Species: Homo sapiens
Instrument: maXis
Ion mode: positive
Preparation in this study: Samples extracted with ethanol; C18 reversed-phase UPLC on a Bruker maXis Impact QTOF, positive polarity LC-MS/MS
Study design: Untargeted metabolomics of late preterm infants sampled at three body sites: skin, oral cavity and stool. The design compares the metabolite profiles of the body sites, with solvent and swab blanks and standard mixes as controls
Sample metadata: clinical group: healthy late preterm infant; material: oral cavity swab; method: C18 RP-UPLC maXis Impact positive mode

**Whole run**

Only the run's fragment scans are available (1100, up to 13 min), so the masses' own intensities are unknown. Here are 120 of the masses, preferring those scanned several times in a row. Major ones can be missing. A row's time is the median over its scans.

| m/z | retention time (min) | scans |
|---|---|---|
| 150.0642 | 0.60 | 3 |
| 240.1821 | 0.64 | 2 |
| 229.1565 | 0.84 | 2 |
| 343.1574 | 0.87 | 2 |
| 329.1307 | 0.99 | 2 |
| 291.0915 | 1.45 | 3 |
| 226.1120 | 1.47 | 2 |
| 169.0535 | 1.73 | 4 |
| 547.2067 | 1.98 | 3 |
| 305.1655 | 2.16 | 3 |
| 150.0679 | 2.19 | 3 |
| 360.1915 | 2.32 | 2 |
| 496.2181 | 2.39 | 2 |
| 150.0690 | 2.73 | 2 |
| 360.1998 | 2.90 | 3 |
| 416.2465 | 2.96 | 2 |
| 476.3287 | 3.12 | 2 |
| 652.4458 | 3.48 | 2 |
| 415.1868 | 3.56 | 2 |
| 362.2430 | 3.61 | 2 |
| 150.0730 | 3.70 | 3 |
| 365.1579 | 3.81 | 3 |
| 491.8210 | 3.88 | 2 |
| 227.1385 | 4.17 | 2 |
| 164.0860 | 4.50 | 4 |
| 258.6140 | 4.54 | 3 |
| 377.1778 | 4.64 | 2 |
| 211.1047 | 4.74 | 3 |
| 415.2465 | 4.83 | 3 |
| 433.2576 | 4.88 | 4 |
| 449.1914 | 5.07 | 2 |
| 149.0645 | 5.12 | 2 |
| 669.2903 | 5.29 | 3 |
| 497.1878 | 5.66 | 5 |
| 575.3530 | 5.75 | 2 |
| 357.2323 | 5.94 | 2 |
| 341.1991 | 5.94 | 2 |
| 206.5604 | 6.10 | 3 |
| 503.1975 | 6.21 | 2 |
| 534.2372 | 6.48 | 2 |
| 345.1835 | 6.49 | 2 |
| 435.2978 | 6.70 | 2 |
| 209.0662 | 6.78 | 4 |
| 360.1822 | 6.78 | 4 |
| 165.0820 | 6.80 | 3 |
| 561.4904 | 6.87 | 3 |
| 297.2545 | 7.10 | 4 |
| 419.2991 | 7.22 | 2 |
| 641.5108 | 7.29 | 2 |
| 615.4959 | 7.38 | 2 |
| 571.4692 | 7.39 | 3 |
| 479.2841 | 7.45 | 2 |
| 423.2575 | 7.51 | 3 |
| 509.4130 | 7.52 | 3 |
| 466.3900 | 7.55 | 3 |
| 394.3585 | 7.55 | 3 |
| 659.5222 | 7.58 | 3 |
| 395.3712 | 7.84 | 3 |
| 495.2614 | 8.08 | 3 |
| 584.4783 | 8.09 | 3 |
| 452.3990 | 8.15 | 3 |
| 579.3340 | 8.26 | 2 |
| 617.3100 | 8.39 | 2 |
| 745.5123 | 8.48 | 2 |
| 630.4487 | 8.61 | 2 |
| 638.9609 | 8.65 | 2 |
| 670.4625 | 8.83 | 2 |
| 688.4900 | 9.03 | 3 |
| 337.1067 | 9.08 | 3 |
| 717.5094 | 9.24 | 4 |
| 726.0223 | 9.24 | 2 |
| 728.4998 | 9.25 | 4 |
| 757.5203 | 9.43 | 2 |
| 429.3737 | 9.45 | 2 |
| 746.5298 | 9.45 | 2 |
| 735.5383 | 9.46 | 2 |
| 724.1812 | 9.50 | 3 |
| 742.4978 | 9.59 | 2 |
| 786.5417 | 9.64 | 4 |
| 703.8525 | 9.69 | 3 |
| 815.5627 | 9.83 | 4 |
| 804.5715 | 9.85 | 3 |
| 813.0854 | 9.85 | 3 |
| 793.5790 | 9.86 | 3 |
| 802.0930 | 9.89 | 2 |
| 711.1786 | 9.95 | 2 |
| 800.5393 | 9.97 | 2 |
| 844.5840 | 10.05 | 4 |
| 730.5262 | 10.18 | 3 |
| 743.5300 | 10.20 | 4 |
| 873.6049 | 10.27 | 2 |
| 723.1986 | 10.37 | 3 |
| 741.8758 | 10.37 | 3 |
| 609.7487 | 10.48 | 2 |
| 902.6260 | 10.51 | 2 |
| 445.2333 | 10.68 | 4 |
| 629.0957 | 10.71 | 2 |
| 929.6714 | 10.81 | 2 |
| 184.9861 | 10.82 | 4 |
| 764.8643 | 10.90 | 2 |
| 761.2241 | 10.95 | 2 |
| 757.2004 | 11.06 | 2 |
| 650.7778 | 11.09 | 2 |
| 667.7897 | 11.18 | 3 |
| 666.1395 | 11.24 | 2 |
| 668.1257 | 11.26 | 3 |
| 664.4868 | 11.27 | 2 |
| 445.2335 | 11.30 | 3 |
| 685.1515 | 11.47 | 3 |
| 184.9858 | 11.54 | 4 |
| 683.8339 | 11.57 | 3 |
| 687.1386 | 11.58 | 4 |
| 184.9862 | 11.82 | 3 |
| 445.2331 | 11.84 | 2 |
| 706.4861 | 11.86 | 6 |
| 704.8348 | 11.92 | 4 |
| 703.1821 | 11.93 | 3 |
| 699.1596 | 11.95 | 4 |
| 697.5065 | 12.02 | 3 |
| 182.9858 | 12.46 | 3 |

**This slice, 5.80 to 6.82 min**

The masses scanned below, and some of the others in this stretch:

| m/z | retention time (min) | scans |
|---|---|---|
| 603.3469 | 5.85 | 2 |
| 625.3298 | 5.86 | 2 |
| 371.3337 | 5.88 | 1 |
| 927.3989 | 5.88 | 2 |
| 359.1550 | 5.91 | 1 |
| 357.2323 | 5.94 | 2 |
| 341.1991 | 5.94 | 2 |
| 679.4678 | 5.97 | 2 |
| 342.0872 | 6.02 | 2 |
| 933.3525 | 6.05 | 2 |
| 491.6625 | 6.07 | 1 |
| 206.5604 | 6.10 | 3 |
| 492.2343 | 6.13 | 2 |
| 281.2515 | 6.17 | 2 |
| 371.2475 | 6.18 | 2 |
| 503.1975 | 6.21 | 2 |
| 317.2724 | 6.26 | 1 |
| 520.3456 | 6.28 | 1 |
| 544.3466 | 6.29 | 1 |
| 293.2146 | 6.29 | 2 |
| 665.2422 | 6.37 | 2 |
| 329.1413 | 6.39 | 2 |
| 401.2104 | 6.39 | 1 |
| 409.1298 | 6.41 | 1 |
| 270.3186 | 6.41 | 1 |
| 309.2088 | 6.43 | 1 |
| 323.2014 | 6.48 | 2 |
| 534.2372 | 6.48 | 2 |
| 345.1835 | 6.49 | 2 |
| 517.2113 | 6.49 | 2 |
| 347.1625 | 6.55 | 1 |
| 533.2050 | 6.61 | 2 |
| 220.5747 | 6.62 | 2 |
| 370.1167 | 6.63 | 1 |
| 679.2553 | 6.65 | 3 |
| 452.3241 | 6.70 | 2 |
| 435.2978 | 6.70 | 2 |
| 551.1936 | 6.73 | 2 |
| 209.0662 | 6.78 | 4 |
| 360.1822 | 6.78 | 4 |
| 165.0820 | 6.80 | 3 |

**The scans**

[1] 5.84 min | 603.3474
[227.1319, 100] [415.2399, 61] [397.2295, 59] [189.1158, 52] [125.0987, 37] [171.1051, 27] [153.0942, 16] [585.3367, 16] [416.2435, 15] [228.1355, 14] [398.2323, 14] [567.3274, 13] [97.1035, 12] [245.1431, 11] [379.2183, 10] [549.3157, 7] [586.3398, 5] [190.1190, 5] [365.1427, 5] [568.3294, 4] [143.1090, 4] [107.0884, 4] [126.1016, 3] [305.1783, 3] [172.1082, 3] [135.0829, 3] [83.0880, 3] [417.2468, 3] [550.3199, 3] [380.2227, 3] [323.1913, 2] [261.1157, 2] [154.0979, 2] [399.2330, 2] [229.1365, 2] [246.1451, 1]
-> Mass differences fit H2O to 585.3367, 2 H2O to 567.3274. No confident formula. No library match.

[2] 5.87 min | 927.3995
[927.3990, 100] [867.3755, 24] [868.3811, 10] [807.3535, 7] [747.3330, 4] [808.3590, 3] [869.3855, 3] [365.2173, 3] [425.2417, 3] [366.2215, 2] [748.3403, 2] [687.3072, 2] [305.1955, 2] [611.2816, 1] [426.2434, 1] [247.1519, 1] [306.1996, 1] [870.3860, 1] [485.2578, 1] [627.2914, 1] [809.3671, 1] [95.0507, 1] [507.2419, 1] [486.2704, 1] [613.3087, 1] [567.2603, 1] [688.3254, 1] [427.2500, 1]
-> Mass differences fit C2H4O2 to 867.3755, C6H12O6 to 747.3330. No confident formula. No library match.

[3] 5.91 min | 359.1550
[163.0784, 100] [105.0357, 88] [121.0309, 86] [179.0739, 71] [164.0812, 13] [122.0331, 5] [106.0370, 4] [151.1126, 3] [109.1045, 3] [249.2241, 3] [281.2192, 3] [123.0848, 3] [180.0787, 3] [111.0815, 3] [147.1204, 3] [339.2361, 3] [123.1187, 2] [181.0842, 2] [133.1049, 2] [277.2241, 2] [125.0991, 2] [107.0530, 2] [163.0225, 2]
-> Formula candidates: C18H23N4O2S+, score 0.21. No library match.

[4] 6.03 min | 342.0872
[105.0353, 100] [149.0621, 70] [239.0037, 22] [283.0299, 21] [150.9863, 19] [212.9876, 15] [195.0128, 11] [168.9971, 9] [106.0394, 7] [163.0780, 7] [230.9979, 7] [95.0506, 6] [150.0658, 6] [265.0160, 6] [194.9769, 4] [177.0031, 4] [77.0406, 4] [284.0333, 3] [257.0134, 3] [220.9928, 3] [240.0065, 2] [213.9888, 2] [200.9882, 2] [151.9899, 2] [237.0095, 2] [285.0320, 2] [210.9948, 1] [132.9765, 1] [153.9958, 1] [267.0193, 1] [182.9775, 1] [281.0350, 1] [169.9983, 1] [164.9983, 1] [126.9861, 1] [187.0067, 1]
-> Formula candidates: C10H21N3O6PS+, score 0.30; C11H21ClN3O5S+, score 0.27. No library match.

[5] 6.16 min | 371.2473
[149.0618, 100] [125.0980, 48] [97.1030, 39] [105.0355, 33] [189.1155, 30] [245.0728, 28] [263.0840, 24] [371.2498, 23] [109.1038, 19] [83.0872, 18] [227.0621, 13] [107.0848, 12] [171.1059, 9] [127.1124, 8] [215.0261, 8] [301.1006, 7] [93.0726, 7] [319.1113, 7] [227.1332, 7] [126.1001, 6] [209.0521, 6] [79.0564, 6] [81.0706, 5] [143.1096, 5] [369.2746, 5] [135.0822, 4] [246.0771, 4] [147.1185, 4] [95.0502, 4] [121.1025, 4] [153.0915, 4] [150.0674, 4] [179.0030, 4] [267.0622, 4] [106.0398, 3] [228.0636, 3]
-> By mass alone: 125.0980 C8H13O+, 97.1030 C7H13+, 83.0872 C6H11+, 81.0706 C6H9+. No confident formula. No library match.

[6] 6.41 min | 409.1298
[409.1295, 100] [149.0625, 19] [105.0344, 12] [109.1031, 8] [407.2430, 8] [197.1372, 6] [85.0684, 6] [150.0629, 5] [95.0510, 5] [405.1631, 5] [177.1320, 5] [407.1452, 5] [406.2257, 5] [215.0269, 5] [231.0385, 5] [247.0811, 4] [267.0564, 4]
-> By mass alone: 109.1031 C8H13+, 95.0510 C6H7O+. No confident formula. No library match.

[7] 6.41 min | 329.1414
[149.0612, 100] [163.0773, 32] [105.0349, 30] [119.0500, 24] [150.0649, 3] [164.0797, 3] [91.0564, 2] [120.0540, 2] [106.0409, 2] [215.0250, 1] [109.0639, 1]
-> Tentatively 2-(2-benzoyloxyethoxy)ethyl 4-methylbenzoate, Cc1ccc(C(=O)OCCOCCOC(=O)c2ccccc2)cc1 (C19H20O5, [M+H]+). Confidence 0.61. Likely class: Benzene and substituted derivatives.
Fragment ions: 105.0349: C7H5O+; 119.0500: C8H7O+; 149.0612: C9H9O2+; 163.0773: C10H11O2+
Candidates for C19H20O5 [M+H]+, with the chance of each: 0.61 2-(2-benzoyloxyethoxy)ethyl 4-methylbenzoate, Cc1ccc(C(=O)OCCOCCOC(=O)c2ccccc2)cc1; 0.39 none of these

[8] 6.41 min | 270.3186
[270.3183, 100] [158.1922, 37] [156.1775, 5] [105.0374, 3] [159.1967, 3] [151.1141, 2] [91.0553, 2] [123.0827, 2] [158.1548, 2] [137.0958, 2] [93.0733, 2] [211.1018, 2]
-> Tentative composition C18H40N+. Confidence 0.86. Likely class: Organonitrogen compounds. This scan alone may not settle the call.
Fragment ions: 158.1922: C10H24N+; 270.3183: C18H40N+ precursor
Candidates for C18H40N [M]+, with the chance of each: 0.38 Dimethyldioctylammonium, CCCCCCCC[N+](C)(C)CCCCCCCC; 0.62 none of these

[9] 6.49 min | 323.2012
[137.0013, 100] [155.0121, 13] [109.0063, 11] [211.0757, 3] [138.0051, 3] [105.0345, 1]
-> Likely formula C15H31O5P ([M+H]+, ion C15H32O5P+). Confidence 0.74. Likely class: Organic phosphonic acids and derivatives. This scan alone may not settle the call.
Fragment ions: 109.0063: C2H6O3P+; 137.0013: C3H6O4P+
Candidates for C15H31O5P [M+H]+, with the chance of each: 0.36 butyl 3-dibutoxyphosphorylpropanoate, CCCCOC(=O)CCP(=O)(OCCCC)OCCCC; 0.64 none of these

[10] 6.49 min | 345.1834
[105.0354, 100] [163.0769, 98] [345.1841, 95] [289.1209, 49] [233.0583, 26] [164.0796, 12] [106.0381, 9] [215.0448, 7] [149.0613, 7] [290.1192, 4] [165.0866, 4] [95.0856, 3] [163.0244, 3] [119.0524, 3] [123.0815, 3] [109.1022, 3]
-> Appears at about the same time as scan 9, and the two masses fit one molecule, C15H31O5P, as [M+H]+ there and [M+Na]+ here. So this ion is probably C15H31NaO5P+.
Fragment ions: 105.0354: C7H5O+; 149.0613: C9H9O2+; 163.0769: C10H11O2+; 215.0448: C7H13NaO4P+; 289.1209: C11H23NaO5P+; 345.1841: C15H31NaO5P+ precursor
Candidates for C15H31O5P [M+Na]+, with the chance of each: 0.33 butyl 3-dibutoxyphosphorylpropanoate, CCCCOC(=O)CCP(=O)(OCCCC)OCCCC; 0.05 butyl 2-dibutoxyphosphorylpropanoate, CCCCOC(=O)C(C)P(=O)(OCCCC)OCCCC; 0.62 none of these

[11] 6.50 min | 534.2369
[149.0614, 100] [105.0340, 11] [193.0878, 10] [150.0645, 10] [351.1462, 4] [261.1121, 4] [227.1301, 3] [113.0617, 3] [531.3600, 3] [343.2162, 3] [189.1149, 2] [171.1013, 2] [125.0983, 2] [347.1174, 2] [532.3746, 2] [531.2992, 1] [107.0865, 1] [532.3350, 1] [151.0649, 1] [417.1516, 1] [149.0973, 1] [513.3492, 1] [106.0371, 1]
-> Likely formula C27H32O10 ([M+NH4]+, ion C27H36NO10+). Confidence 0.86. Likely class: Benzene and substituted derivatives. This scan alone may not settle the call.
Fragment ions: 105.0340: C7H5O+; 149.0614: C9H9O2+; 193.0878: C11H13O3+
Candidates for C27H32O10 [M+NH4]+, with the chance of each: 0.13 O=C(CCCC(=O)OCCOCCOC(=O)c1ccccc1)OCCOCCOC(=O)c1ccccc1 (in silico); 0.03 CC(CC(=O)OCCOCCOC(=O)c1ccccc1)C(=O)OCCOCCOC(=O)c1ccccc1 (in silico); 0.84 none of these

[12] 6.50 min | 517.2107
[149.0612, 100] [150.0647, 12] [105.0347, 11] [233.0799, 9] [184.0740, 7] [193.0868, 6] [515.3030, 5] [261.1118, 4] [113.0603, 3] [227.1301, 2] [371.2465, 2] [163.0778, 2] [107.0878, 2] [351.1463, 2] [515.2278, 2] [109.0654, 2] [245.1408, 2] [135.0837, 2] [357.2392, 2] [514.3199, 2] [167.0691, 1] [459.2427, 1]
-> Elutes with scan 11, and together they fit one molecule, C27H32O10, as [M+NH4]+ there and [M+H]+ here. The ion is then C27H33O10+.
Fragment ions: 105.0347: C7H5O+; 149.0612: C9H9O2+; 193.0868: C11H13O3+; 233.0799: C13H13O4+
Candidates for C27H32O10 [M+H]+, with the chance of each: 0.12 O=C(CCCC(=O)OCCOCCOC(=O)c1ccccc1)OCCOCCOC(=O)c1ccccc1 (in silico); 0.03 CC(C)(C(=O)OCCOCCOC(=O)c1ccccc1)C(=O)OCCOCCOC(=O)c1ccccc1 (in silico); 0.85 none of these

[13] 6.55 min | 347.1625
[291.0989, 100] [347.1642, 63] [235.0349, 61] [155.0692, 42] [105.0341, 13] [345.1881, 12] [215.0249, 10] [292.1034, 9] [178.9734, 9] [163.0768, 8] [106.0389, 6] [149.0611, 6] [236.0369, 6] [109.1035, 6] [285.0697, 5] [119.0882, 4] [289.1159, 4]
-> Tentative composition C14H29NaO6P+. Confidence 0.74.
Fragment ions: 105.0341: C7H5O+; 149.0611: C9H9O2+; 163.0768: C10H11O2+; 235.0349: C6H13NaO6P+; 289.1159: C11H23NaO5P+; 291.0989: C10H21NaO6P+

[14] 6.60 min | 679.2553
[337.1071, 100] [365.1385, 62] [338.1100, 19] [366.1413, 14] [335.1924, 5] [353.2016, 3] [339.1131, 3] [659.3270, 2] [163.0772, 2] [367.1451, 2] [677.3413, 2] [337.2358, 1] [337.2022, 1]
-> Tentative composition C38H40NaO10+. Another ion of the same compound would help confirm this. Confidence 0.66.

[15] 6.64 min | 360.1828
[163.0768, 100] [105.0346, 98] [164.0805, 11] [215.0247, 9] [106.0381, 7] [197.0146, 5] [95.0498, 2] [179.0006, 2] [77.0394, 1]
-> Tentatively Di(propylene glycol) dibenzoate, CC(COCC(C)OC(=O)c1ccccc1)OC(=O)c1ccccc1 (C20H22O5, [M+NH4]+). Confidence 0.62. Likely class: Benzene and substituted derivatives.
Fragment ions: 105.0346: C7H5O+; 163.0768: C10H11O2+
Candidates for C20H22O5 [M+NH4]+, with the chance of each: 0.62 Di(propylene glycol) dibenzoate, CC(COCC(C)OC(=O)c1ccccc1)OC(=O)c1ccccc1; 0.14 2-(2-benzoyloxypropoxy)propyl benzoate, CC(COC(=O)c1ccccc1)OCC(C)OC(=O)c1ccccc1; 0.06 2-(1-benzoyloxypropan-2-yloxy)propyl benzoate, CC(COC(=O)c1ccccc1)OC(C)COC(=O)c1ccccc1; 0.04 3-(3-benzoyloxypropoxy)propyl benzoate, O=C(OCCCOCCCOC(=O)c1ccccc1)c1ccccc1; 0.14 none of these

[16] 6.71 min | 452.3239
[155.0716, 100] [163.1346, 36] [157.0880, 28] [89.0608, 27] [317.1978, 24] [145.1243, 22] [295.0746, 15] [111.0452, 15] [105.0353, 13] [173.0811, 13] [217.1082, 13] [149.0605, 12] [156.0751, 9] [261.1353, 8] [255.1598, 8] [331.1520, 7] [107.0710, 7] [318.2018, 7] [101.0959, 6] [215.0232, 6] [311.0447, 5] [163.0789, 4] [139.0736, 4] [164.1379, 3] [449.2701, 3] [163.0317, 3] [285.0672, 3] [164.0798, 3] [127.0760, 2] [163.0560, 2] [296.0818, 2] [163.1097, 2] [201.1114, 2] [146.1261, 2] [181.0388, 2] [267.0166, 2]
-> Tentatively Bis[2-(2-butoxyethoxy)ethyl] hexandioate, CCCCOCCOCCOC(=O)CCCCC(=O)OCCOCCOCCCC (C22H42O8, [M+NH4]+). Confidence 0.66.
Fragment ions: 89.0608: C4H9O2+; 101.0959: C6H13O+; 105.0353: C7H5O+; 107.0710: C4H11O3+; 111.0452: C6H7O2+; 145.1243: C8H17O2+; 149.0605: C9H9O2+; 155.0716: C8H11O3+; 157.0880: C8H13O3+; 163.1346: C8H19O3+; 173.0811: C8H13O4+; 217.1082: C10H17O5+
Candidates for C22H42O8 [M+NH4]+, with the chance of each: 0.66 Bis[2-(2-butoxyethoxy)ethyl] hexandioate, CCCCOCCOCCOC(=O)CCCCC(=O)OCCOCCOCCCC; 0.05 bis[2-[2-(2-methylpropoxy)ethoxy]ethyl] hexanedioate, CC(C)COCCOCCOC(=O)CCCCC(=O)OCCOCCOCC(C)C; 0.29 none of these

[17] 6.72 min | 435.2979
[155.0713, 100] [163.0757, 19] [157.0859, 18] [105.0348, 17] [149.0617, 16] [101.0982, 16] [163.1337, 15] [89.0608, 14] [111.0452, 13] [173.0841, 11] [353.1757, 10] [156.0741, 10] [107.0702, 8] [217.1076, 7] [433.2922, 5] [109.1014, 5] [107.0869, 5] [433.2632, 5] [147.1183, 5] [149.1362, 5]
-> Appears at about the same time as scan 16, and the two masses fit one molecule, C22H42O8, as [M+NH4]+ there and [M+H]+ here. [M+H]+ of C22H42O8, probably Bis[2-(2-butoxyethoxy)ethyl] hexandioate, CCCCOCCOCCOC(=O)CCCCC(=O)OCCOCCOCCCC. Confidence 0.72.
Fragment ions: 89.0608: C4H9O2+; 101.0982: C6H13O+ (*CCOCCCC); 105.0348: C7H5O+; 107.0702: C4H11O3+; 107.0869: C8H11+; 109.1014: C8H13+; 111.0452: C6H7O2+; 147.1183: C11H15+; 149.0617: C9H9O2+; 155.0713: C8H11O3+; 157.0859: C8H13O3+; 163.0757: C10H11O2+; 163.1337: C8H19O3+ (*OCCOCCOCCCC); 217.1076: C10H17O5+
Candidates for C22H42O8 [M+H]+, with the chance of each: 0.72 Bis[2-(2-butoxyethoxy)ethyl] hexandioate, CCCCOCCOCCOC(=O)CCCCC(=O)OCCOCCOCCCC; 0.05 bis[2-[2-(2-methylpropoxy)ethoxy]ethyl] hexanedioate, CC(C)COCCOCCOC(=O)CCCCC(=O)OCCOCCOCC(C)C; 0.23 none of these

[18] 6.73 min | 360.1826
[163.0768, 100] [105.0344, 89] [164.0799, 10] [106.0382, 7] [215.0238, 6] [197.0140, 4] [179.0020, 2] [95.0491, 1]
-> Tentatively Di(propylene glycol) dibenzoate, CC(COCC(C)OC(=O)c1ccccc1)OC(=O)c1ccccc1 (C20H22O5, [M+NH4]+). Confidence 0.63. Likely class: Benzene and substituted derivatives.
Fragment ions: 105.0344: C7H5O+; 163.0768: C10H11O2+
Candidates for C20H22O5 [M+NH4]+, with the chance of each: 0.63 Di(propylene glycol) dibenzoate, CC(COCC(C)OC(=O)c1ccccc1)OC(=O)c1ccccc1; 0.14 2-(2-benzoyloxypropoxy)propyl benzoate, CC(COC(=O)c1ccccc1)OCC(C)OC(=O)c1ccccc1; 0.06 2-(1-benzoyloxypropan-2-yloxy)propyl benzoate, CC(COC(=O)c1ccccc1)OC(C)COC(=O)c1ccccc1; 0.04 3-(3-benzoyloxypropoxy)propyl benzoate, O=C(OCCCOCCCOC(=O)c1ccccc1)c1ccccc1; 0.13 none of these

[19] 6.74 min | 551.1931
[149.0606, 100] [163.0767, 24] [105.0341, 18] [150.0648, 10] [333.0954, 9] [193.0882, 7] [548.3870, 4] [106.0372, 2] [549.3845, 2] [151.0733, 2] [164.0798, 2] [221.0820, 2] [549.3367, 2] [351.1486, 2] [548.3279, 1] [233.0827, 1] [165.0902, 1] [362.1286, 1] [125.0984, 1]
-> Likely formula C30H30O10 ([M+H]+, ion C30H31O10+). Confidence 0.84.
Fragment ions: 105.0341: C7H5O+; 149.0606: C9H9O2+; 163.0767: C10H11O2+; 193.0882: C11H13O3+; 333.0954: C17H17O7+
Candidates for C30H30O10 [M+H]+, with the chance of each: 0.19 O=C(OCCOCCOC(=O)c1ccccc1C(=O)OCCOCCOC(=O)c1ccccc1)c1ccccc1 (in silico); 0.81 none of these

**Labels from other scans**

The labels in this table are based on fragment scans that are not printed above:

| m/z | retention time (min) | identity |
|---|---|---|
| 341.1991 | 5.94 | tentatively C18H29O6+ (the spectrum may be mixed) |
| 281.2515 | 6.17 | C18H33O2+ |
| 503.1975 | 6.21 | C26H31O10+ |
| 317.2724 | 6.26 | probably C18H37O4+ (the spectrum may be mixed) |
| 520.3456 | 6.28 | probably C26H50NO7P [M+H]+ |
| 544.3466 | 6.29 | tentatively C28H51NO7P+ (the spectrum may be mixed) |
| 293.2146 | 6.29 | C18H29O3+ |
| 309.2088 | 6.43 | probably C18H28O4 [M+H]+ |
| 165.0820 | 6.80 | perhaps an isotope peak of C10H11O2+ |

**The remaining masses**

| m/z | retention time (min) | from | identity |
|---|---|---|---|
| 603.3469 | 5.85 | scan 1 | unlabelled |
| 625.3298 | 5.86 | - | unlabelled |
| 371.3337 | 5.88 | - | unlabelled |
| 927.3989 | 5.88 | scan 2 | unlabelled |
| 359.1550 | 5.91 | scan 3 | unlabelled |
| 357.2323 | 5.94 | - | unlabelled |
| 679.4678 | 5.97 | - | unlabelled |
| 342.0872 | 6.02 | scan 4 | unlabelled |
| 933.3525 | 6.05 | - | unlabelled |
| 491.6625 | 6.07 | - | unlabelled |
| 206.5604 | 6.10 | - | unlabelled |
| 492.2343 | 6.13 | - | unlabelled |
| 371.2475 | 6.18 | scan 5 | unlabelled |
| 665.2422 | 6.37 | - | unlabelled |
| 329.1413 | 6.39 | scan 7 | tentatively 2-(2-benzoyloxyethoxy)ethyl 4-methylbenzoate, C19H20O5 [M+H]+, usually a lab contaminant |
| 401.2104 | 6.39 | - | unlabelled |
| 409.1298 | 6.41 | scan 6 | unlabelled |
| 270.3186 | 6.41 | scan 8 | tentatively C18H40N+ |
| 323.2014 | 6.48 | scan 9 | probably C15H31O5P [M+H]+ |
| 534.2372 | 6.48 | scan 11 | probably C27H32O10 [M+NH4]+ |
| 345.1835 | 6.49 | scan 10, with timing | probably [M+Na]+ of the molecule that gives 323.2014 (C15H31O5P) |
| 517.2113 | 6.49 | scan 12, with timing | probably [M+H]+ of the molecule that gives 534.2372 (C27H32O10) |
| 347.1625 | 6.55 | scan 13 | tentatively C14H29NaO6P+ |
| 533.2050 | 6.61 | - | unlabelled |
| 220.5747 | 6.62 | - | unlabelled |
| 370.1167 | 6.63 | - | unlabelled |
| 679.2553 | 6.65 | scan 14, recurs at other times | tentatively C38H40NaO10+ (perhaps background, or a peak's tail) |
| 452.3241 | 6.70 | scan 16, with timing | probably [M+NH4]+ of the molecule that gives 435.2978 (likely Bis[2-(2-butoxyethoxy)ethyl] hexandioate), usually a lab contaminant |
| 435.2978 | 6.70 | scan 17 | likely Bis[2-(2-butoxyethoxy)ethyl] hexandioate, C22H42O8 [M+H]+, usually a lab contaminant |
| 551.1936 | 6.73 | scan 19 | probably C30H30O10 [M+H]+ |
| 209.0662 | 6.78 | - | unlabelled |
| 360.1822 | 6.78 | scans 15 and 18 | tentatively Di(propylene glycol) dibenzoate, C20H22O5 [M+NH4]+, usually a lab contaminant |

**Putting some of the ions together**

- At 6.48 min, 2 masses probably come from one molecule, C15H31O5P: 323.2014 [M+H]+ and 345.1835 [M+Na]+.
- At 6.48 min, 2 masses probably come from one molecule, C27H32O10: 534.2372 [M+NH4]+ and 517.2113 [M+H]+.
- At 6.70 min, 2 masses probably come from one molecule, likely Bis[2-(2-butoxyethoxy)ethyl] hexandioate (C22H42O8), usually a lab contaminant: 435.2978 [M+H]+ and 452.3241 [M+NH4]+.